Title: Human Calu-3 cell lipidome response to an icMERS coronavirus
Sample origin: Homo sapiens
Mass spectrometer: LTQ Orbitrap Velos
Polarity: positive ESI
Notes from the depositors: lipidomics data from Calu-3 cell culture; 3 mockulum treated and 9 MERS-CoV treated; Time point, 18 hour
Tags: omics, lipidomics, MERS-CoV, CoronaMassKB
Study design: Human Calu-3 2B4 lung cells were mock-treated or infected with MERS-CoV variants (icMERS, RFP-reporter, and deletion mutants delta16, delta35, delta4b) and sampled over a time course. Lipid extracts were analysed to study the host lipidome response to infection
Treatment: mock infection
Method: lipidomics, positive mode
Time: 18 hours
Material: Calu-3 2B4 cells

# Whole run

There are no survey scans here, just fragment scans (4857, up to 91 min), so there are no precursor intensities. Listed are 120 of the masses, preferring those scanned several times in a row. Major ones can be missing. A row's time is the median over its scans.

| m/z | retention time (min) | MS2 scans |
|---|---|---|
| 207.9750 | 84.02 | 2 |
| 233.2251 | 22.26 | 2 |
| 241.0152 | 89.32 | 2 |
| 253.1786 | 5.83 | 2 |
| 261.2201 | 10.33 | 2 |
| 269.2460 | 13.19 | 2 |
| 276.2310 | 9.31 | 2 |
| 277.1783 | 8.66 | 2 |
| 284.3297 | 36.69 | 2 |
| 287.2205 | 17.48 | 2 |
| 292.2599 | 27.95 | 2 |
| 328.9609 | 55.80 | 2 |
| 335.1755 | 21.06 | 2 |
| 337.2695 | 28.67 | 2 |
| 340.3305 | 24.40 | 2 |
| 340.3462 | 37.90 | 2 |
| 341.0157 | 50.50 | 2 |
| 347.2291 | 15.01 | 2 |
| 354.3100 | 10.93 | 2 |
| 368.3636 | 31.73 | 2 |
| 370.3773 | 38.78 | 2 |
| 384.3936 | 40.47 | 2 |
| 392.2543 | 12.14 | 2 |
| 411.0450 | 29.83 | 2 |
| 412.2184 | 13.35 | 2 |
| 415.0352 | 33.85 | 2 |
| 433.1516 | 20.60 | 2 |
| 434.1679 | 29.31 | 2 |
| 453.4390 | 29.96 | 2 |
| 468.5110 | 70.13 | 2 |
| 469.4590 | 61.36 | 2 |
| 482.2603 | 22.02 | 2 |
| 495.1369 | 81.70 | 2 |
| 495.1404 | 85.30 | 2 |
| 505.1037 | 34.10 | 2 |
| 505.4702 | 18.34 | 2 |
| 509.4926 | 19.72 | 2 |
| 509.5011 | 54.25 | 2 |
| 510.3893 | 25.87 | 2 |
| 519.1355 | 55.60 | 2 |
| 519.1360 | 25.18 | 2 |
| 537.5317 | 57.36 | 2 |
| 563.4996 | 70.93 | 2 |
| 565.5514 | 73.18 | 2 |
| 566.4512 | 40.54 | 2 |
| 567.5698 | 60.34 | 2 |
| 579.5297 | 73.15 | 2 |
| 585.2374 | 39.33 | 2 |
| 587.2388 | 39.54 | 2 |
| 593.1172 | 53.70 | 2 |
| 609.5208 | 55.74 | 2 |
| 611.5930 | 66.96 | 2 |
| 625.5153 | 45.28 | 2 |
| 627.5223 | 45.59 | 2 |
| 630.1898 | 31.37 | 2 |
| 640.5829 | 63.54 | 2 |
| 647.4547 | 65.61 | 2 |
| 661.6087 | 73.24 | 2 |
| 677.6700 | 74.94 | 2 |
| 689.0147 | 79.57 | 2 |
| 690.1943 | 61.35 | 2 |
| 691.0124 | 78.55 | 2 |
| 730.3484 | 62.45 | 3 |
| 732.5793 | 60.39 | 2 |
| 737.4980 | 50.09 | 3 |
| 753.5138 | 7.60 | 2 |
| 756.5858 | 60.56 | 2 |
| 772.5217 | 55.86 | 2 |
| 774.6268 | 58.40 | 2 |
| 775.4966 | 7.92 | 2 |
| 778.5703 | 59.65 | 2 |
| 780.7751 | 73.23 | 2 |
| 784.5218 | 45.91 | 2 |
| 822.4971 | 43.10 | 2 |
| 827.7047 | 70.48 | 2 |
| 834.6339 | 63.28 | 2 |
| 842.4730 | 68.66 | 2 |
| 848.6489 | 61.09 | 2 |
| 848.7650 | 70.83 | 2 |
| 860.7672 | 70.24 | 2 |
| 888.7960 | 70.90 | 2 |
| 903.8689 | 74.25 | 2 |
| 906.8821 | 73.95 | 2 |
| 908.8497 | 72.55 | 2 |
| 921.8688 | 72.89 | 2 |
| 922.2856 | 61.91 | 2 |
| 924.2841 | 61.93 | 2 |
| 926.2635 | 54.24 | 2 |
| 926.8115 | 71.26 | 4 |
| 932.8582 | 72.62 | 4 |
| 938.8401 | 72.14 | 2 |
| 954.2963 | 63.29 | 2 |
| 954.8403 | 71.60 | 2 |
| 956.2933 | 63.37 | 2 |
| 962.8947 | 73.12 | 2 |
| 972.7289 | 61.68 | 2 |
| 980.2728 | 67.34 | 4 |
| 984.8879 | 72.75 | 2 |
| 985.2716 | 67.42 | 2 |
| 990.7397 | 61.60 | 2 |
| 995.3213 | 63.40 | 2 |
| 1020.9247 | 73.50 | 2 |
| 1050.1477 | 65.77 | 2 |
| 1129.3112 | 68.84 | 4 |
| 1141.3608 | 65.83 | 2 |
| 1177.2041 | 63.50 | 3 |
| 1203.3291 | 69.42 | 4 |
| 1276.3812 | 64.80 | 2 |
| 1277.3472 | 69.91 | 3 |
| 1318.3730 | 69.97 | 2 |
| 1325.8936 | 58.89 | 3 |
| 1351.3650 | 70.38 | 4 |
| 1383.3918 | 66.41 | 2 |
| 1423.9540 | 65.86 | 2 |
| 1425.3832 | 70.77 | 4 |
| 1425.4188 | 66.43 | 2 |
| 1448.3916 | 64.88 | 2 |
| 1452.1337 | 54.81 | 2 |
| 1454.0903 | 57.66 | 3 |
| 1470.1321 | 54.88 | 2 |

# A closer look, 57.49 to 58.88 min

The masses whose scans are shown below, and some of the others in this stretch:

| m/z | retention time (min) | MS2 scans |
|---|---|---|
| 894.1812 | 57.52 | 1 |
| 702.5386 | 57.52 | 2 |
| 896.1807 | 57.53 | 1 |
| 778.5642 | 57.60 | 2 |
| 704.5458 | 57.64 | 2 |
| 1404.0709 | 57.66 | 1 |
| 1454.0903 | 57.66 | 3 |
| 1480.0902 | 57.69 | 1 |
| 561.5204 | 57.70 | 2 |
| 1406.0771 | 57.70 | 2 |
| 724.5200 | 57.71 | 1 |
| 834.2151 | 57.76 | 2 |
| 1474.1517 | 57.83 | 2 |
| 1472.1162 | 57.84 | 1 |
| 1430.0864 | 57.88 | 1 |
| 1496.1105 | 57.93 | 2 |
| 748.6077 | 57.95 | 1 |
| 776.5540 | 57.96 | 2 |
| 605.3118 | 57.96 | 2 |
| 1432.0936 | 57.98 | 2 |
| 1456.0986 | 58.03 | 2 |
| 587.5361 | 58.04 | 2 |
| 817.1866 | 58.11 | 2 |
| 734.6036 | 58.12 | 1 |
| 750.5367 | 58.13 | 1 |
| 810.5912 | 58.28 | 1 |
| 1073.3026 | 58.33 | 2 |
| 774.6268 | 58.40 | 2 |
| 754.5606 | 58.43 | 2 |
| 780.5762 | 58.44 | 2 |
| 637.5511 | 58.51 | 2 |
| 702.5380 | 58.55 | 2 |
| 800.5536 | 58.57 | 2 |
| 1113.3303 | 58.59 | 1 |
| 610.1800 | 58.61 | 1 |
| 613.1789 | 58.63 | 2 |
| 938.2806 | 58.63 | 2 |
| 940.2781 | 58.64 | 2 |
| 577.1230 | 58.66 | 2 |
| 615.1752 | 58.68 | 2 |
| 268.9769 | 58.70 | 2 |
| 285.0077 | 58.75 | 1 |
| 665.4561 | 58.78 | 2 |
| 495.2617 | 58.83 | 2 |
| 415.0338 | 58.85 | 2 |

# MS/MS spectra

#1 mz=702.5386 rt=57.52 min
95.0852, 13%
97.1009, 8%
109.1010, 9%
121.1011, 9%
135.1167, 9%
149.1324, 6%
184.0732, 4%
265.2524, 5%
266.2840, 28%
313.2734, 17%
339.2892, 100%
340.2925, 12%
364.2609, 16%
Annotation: C39H77NO7P+; most likely C39H76NO7P as [M+H]+. No structure assigned. Confidence 0.95. Likely class: Glycerophospholipids.
Annotated peaks: 364.2609: C18H39NO4P+; 339.2892: C21H39O3+; 313.2734: C19H37O3+; 266.2840: C18H36N+; 265.2524: C18H33O+; 184.0732: C5H15NO4P+; 149.1324: C11H17+; 135.1167: C10H15+; 121.1011: C9H13+; 109.1010: C8H13+; 97.1009: C7H13+; 95.0852: C7H11+

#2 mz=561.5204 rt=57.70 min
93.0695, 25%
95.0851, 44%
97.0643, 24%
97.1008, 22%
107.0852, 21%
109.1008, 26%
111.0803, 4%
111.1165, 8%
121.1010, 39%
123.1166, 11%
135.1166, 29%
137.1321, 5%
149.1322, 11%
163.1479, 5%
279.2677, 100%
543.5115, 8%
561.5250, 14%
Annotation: Best ion formula, uncertain: C37H69O3+. Confidence 0.87.
Annotated peaks: 561.5250: C37H69O3+ (precursor); 543.5115: C37H67O2+; 279.2677: C19H35O+; 163.1479: C12H19+; 149.1322: C11H17+; 137.1321: C10H17+; 135.1166: C10H15+; 123.1166: C9H15+; 121.1010: C9H13+; 111.1165: C8H15+; 111.0803: C7H11O+; 109.1008: C8H13+; 107.0852: C8H11+; 97.1008: C7H13+; 97.0643: C6H9O+; 95.0851: C7H11+; 93.0695: C7H9+

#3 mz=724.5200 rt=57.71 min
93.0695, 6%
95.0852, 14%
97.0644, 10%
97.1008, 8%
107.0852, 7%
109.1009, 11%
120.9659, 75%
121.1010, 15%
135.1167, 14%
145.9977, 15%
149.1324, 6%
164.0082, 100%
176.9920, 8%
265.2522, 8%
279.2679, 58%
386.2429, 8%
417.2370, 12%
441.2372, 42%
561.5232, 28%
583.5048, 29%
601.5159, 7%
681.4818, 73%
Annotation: C39H76NNaO7P+; most likely C39H76NO7P as [M+Na]+. No structure assigned. Confidence 0.95. Likely class: Glycerophospholipids.
Annotated peaks: 681.4818: C37H71NaO7P+; 601.5159: C37H70NaO4+; 583.5048: C37H68NaO3+; 441.2372: C21H39NaO6P+; 417.2370: C19H39NaO6P+; 386.2429: C18H38NNaO4P+; 279.2679: C19H35O+; 265.2522: C18H33O+; 176.9920: C3H7NaO5P+; 164.0082: C2H8NNaO4P+; 149.1324: C11H17+; 145.9977: C2H6NNaO3P+; 135.1167: C10H15+; 121.1010: C9H13+; 109.1009: C8H13+; 107.0852: C8H11+; 97.1008: C7H13+; 97.0644: C6H9O+; 95.0852: C7H11+; 93.0695: C7H9+

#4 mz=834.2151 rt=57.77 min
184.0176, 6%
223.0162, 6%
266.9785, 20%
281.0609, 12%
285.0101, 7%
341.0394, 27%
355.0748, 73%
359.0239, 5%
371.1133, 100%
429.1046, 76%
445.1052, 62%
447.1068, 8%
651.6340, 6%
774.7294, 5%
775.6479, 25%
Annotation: Likely siloxane background ion. A better scan would help confirm this. Confidence 0.93.

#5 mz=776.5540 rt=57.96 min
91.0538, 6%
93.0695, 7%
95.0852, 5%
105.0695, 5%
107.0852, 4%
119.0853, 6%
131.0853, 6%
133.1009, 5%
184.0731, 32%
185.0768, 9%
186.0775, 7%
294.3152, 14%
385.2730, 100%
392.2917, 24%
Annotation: The ion is C45H79NO7P+. Confidence 1.00. Likely class: Glycerophospholipids.
Annotated peaks: 392.2917: C20H43NO4P+; 385.2730: C25H37O3+; 294.3152: C20H40N+; 184.0731: C5H15NO4P+; 133.1009: C10H13+; 131.0853: C10H11+; 119.0853: C9H11+; 107.0852: C8H11+; 105.0695: C8H9+; 95.0852: C7H11+; 93.0695: C7H9+; 91.0538: C7H7+

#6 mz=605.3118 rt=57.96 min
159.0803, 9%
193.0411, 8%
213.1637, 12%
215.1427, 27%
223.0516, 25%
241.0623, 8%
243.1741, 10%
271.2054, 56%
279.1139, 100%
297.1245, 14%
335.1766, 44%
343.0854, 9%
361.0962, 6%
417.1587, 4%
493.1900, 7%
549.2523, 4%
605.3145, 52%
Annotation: [M+H]+, C33H50O6P2, CC(C)(C)c1cc(C(C)(C)C)ccc1OP1OCC2(COP(Oc3ccc(C(C)(C)C)cc3C(C)(C)C)OC2)CO1, Bis (2,4-di-tert-butylphenyl) pentaerythritol diphosphite [level 2].
Annotated peaks: 605.3145: C33H51O6P2+ (precursor); 335.1766: C19H28O3P+; 279.1139: C15H20O3P+; 271.2054: C19H27O+; 243.1741: C17H23O+; 223.0516: C11H12O3P+; 215.1427: C15H19O+; 213.1637: C16H21+; 159.0803: C11H11O+

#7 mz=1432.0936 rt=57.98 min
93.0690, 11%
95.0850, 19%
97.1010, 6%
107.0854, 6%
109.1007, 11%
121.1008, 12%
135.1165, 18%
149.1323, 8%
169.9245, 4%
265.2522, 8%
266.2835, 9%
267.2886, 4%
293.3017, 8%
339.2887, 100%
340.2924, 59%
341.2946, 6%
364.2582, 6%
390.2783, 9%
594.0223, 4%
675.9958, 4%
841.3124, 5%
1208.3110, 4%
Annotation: By mass alone: 149.1323 C11H17+, 135.1165 C10H15+, 121.1008 C9H13+, 109.1007 C8H13+, 107.0854 C8H11+, 97.1010 C7H13+, 95.0850 C7H11+, 93.0690 C7H9+. No formula scored well. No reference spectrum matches.

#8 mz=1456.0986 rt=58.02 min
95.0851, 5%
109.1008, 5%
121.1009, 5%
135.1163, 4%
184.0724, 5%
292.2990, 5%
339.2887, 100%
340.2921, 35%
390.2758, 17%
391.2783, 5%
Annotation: Probably PE O-36:3, C41H78NO7P, as [2M+H]+. Another ion of the same compound would help confirm this. Confidence 0.88.
Annotated peaks: 390.2758: C20H41NO4P+; 339.2887: C21H39O3+; 292.2990: C20H38N+; 184.0724: C5H15NO4P+; 135.1163: C10H15+; 121.1009: C9H13+; 109.1008: C8H13+; 95.0851: C7H11+

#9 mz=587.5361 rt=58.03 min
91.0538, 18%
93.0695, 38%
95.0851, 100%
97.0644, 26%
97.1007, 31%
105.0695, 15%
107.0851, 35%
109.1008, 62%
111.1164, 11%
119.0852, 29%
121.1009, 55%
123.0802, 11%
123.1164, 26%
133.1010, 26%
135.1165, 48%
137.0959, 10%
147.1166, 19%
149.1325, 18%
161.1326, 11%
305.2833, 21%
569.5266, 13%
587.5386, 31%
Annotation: Best ion formula, uncertain: C39H71O3+. Confidence 0.71.
Annotated peaks: 587.5386: C39H71O3+ (precursor); 569.5266: C39H69O2+; 305.2833: C21H37O+; 161.1326: C12H17+; 149.1325: C11H17+; 147.1166: C11H15+; 137.0959: C9H13O+; 135.1165: C10H15+; 133.1010: C10H13+; 123.1164: C9H15+; 123.0802: C8H11O+; 121.1009: C9H13+; 119.0852: C9H11+; 111.1164: C8H15+; 109.1008: C8H13+; 107.0851: C8H11+; 105.0695: C8H9+; 97.1007: C7H13+; 97.0644: C6H9O+; 95.0851: C7H11+; 93.0695: C7H9+; 91.0538: C7H7+

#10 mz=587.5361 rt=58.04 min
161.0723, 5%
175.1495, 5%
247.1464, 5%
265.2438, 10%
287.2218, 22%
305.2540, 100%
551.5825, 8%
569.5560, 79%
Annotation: Best ion formula, uncertain: C39H71O3+. A better scan would help confirm this. Some main peaks are unassigned, so the spectrum may be mixed.

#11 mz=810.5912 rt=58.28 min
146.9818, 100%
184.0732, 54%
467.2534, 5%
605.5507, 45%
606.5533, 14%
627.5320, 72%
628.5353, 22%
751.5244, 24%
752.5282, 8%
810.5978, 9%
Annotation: C44H86NO8P, [M+Na]+: PC 36:1 or an isomer (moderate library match). Sum composition; the individual chains are not resolved. Belongs to phosphatidylcholine.
Annotated peaks: 810.5978: C44H86NNaO8P+ (precursor); 751.5244: C41H77NaO8P+; 605.5507: C39H73O4+; 146.9818: C2H5NaO4P+

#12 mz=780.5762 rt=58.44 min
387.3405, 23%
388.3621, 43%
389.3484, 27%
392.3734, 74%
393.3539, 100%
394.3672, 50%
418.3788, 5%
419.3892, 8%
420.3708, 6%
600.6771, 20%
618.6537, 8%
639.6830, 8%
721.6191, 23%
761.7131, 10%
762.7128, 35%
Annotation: Best ion formula, uncertain: C45H81NO7P+. The selected precursor is its M+2 isotope peak.

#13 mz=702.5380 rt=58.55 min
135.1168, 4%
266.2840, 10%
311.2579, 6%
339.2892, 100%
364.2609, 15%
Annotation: C39H77NO7P+; most likely C39H76NO7P as [M+H]+. No structure assigned. Confidence 0.99. Likely class: Glycerophospholipids.
Annotated peaks: 364.2609: C18H39NO4P+; 339.2892: C21H39O3+; 311.2579: C19H35O3+; 266.2840: C18H36N+; 135.1168: C10H15+

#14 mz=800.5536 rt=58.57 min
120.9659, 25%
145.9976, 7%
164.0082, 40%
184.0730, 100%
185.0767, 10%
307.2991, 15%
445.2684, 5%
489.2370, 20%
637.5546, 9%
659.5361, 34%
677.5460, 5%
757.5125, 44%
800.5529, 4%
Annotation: Best ion formula, uncertain: C45H80NNaO7P+. Confidence 0.74. Likely class: Glycerophospholipids.
Annotated peaks: 800.5529: C45H80NNaO7P+ (precursor); 757.5125: C43H75NaO7P+; 659.5361: C43H72NaO3+; 489.2370: C25H39NaO6P+; 445.2684: C21H43NaO6P+; 307.2991: C21H39O+; 164.0082: C2H8NNaO4P+; 145.9976: C2H6NNaO3P+

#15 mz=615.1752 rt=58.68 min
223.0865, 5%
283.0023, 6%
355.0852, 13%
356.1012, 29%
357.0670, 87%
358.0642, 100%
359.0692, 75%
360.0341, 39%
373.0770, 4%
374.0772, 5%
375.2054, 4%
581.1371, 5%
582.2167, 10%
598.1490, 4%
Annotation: Tentative formulas, best first: C24H31N4O15+ 0.49; C25H35N4O10S2+ 0.09. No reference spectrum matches.

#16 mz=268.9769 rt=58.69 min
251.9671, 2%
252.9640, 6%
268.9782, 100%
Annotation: Likely inorganic or metal-containing ion. A better scan would help confirm this. Confidence 0.78.

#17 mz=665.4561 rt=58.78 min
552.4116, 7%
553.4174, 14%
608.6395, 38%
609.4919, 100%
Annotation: Best ion formula, uncertain: C42H64O4P+. The selected precursor is its M+2 isotope peak.

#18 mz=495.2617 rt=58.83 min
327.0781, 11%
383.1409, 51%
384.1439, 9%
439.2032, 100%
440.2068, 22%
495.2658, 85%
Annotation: The ion is C30H40O4P+. Confidence 1.00. Likely class: Organic phosphoric acids and derivatives. Possibly formed in the source.
Annotated peaks: 495.2658: C30H40O4P+ (precursor); 439.2032: C26H32O4P+; 383.1409: C22H24O4P+; 327.0781: C18H16O4P+

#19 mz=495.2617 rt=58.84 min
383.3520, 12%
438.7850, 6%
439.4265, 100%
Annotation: The ion is C30H40O4P+. A better scan would help confirm this. Some main peaks are unassigned, so the spectrum may be mixed.

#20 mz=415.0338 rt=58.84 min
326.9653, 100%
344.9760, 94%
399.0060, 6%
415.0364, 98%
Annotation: Likely inorganic or metal-containing ion. Confidence 0.80.

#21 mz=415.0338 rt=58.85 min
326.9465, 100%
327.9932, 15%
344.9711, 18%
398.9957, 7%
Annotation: Likely inorganic or metal-containing ion. A better scan would help confirm this. Confidence 0.78.

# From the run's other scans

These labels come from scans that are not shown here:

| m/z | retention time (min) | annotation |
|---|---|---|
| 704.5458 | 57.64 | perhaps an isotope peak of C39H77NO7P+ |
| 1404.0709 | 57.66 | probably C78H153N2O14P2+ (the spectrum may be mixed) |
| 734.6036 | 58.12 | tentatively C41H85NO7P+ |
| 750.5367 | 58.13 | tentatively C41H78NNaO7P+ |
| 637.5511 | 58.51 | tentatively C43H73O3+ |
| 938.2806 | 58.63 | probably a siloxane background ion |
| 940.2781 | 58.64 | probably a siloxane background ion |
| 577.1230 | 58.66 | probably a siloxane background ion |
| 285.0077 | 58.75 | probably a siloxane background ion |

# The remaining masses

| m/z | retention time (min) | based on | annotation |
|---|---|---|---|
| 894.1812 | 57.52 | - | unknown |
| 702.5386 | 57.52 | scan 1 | probably C39H76NO7P [M+H]+ |
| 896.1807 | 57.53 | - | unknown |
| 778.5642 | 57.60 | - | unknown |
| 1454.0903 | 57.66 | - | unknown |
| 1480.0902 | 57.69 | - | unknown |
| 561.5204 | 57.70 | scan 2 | tentatively C37H69O3+ |
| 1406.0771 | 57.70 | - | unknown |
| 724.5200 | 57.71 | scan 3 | probably C39H76NO7P [M+Na]+ |
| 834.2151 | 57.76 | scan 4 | probably a siloxane background ion |
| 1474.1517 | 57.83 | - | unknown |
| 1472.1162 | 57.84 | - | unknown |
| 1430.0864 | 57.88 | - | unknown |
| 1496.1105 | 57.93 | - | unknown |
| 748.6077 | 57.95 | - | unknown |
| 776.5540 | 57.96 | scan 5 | C45H79NO7P+ |
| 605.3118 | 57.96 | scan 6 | putatively Bis (2,4-di-tert-butylphenyl) pentaerythritol diphosphite, C33H50O6P2 [M+H]+, usually a lab contaminant |
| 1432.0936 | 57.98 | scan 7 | unknown |
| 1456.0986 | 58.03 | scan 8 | likely PE O-36:3, C41H78NO7P [2M+H]+ |
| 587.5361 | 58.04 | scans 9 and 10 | tentatively C39H71O3+ |
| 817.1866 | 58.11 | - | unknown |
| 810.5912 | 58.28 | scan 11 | tentatively PC 36:1 or an isomer, C44H86NO8P [M+Na]+ |
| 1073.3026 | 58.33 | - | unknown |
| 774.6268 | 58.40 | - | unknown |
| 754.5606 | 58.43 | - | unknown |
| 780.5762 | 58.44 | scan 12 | perhaps an isotope peak of C45H81NO7P+ |
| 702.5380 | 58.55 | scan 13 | probably C39H76NO7P [M+H]+ |
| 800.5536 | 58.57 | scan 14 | tentatively C45H80NNaO7P+ |
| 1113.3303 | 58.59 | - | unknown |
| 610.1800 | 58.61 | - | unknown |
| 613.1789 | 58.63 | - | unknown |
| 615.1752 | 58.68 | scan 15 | unknown |
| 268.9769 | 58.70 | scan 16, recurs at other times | probably an inorganic or metal-containing ion (perhaps background, or a peak's tail) |
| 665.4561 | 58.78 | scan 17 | perhaps an isotope peak of C42H64O4P+ |
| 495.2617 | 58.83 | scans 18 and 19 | C30H40O4P+ |
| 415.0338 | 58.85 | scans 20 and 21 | probably an inorganic or metal-containing ion |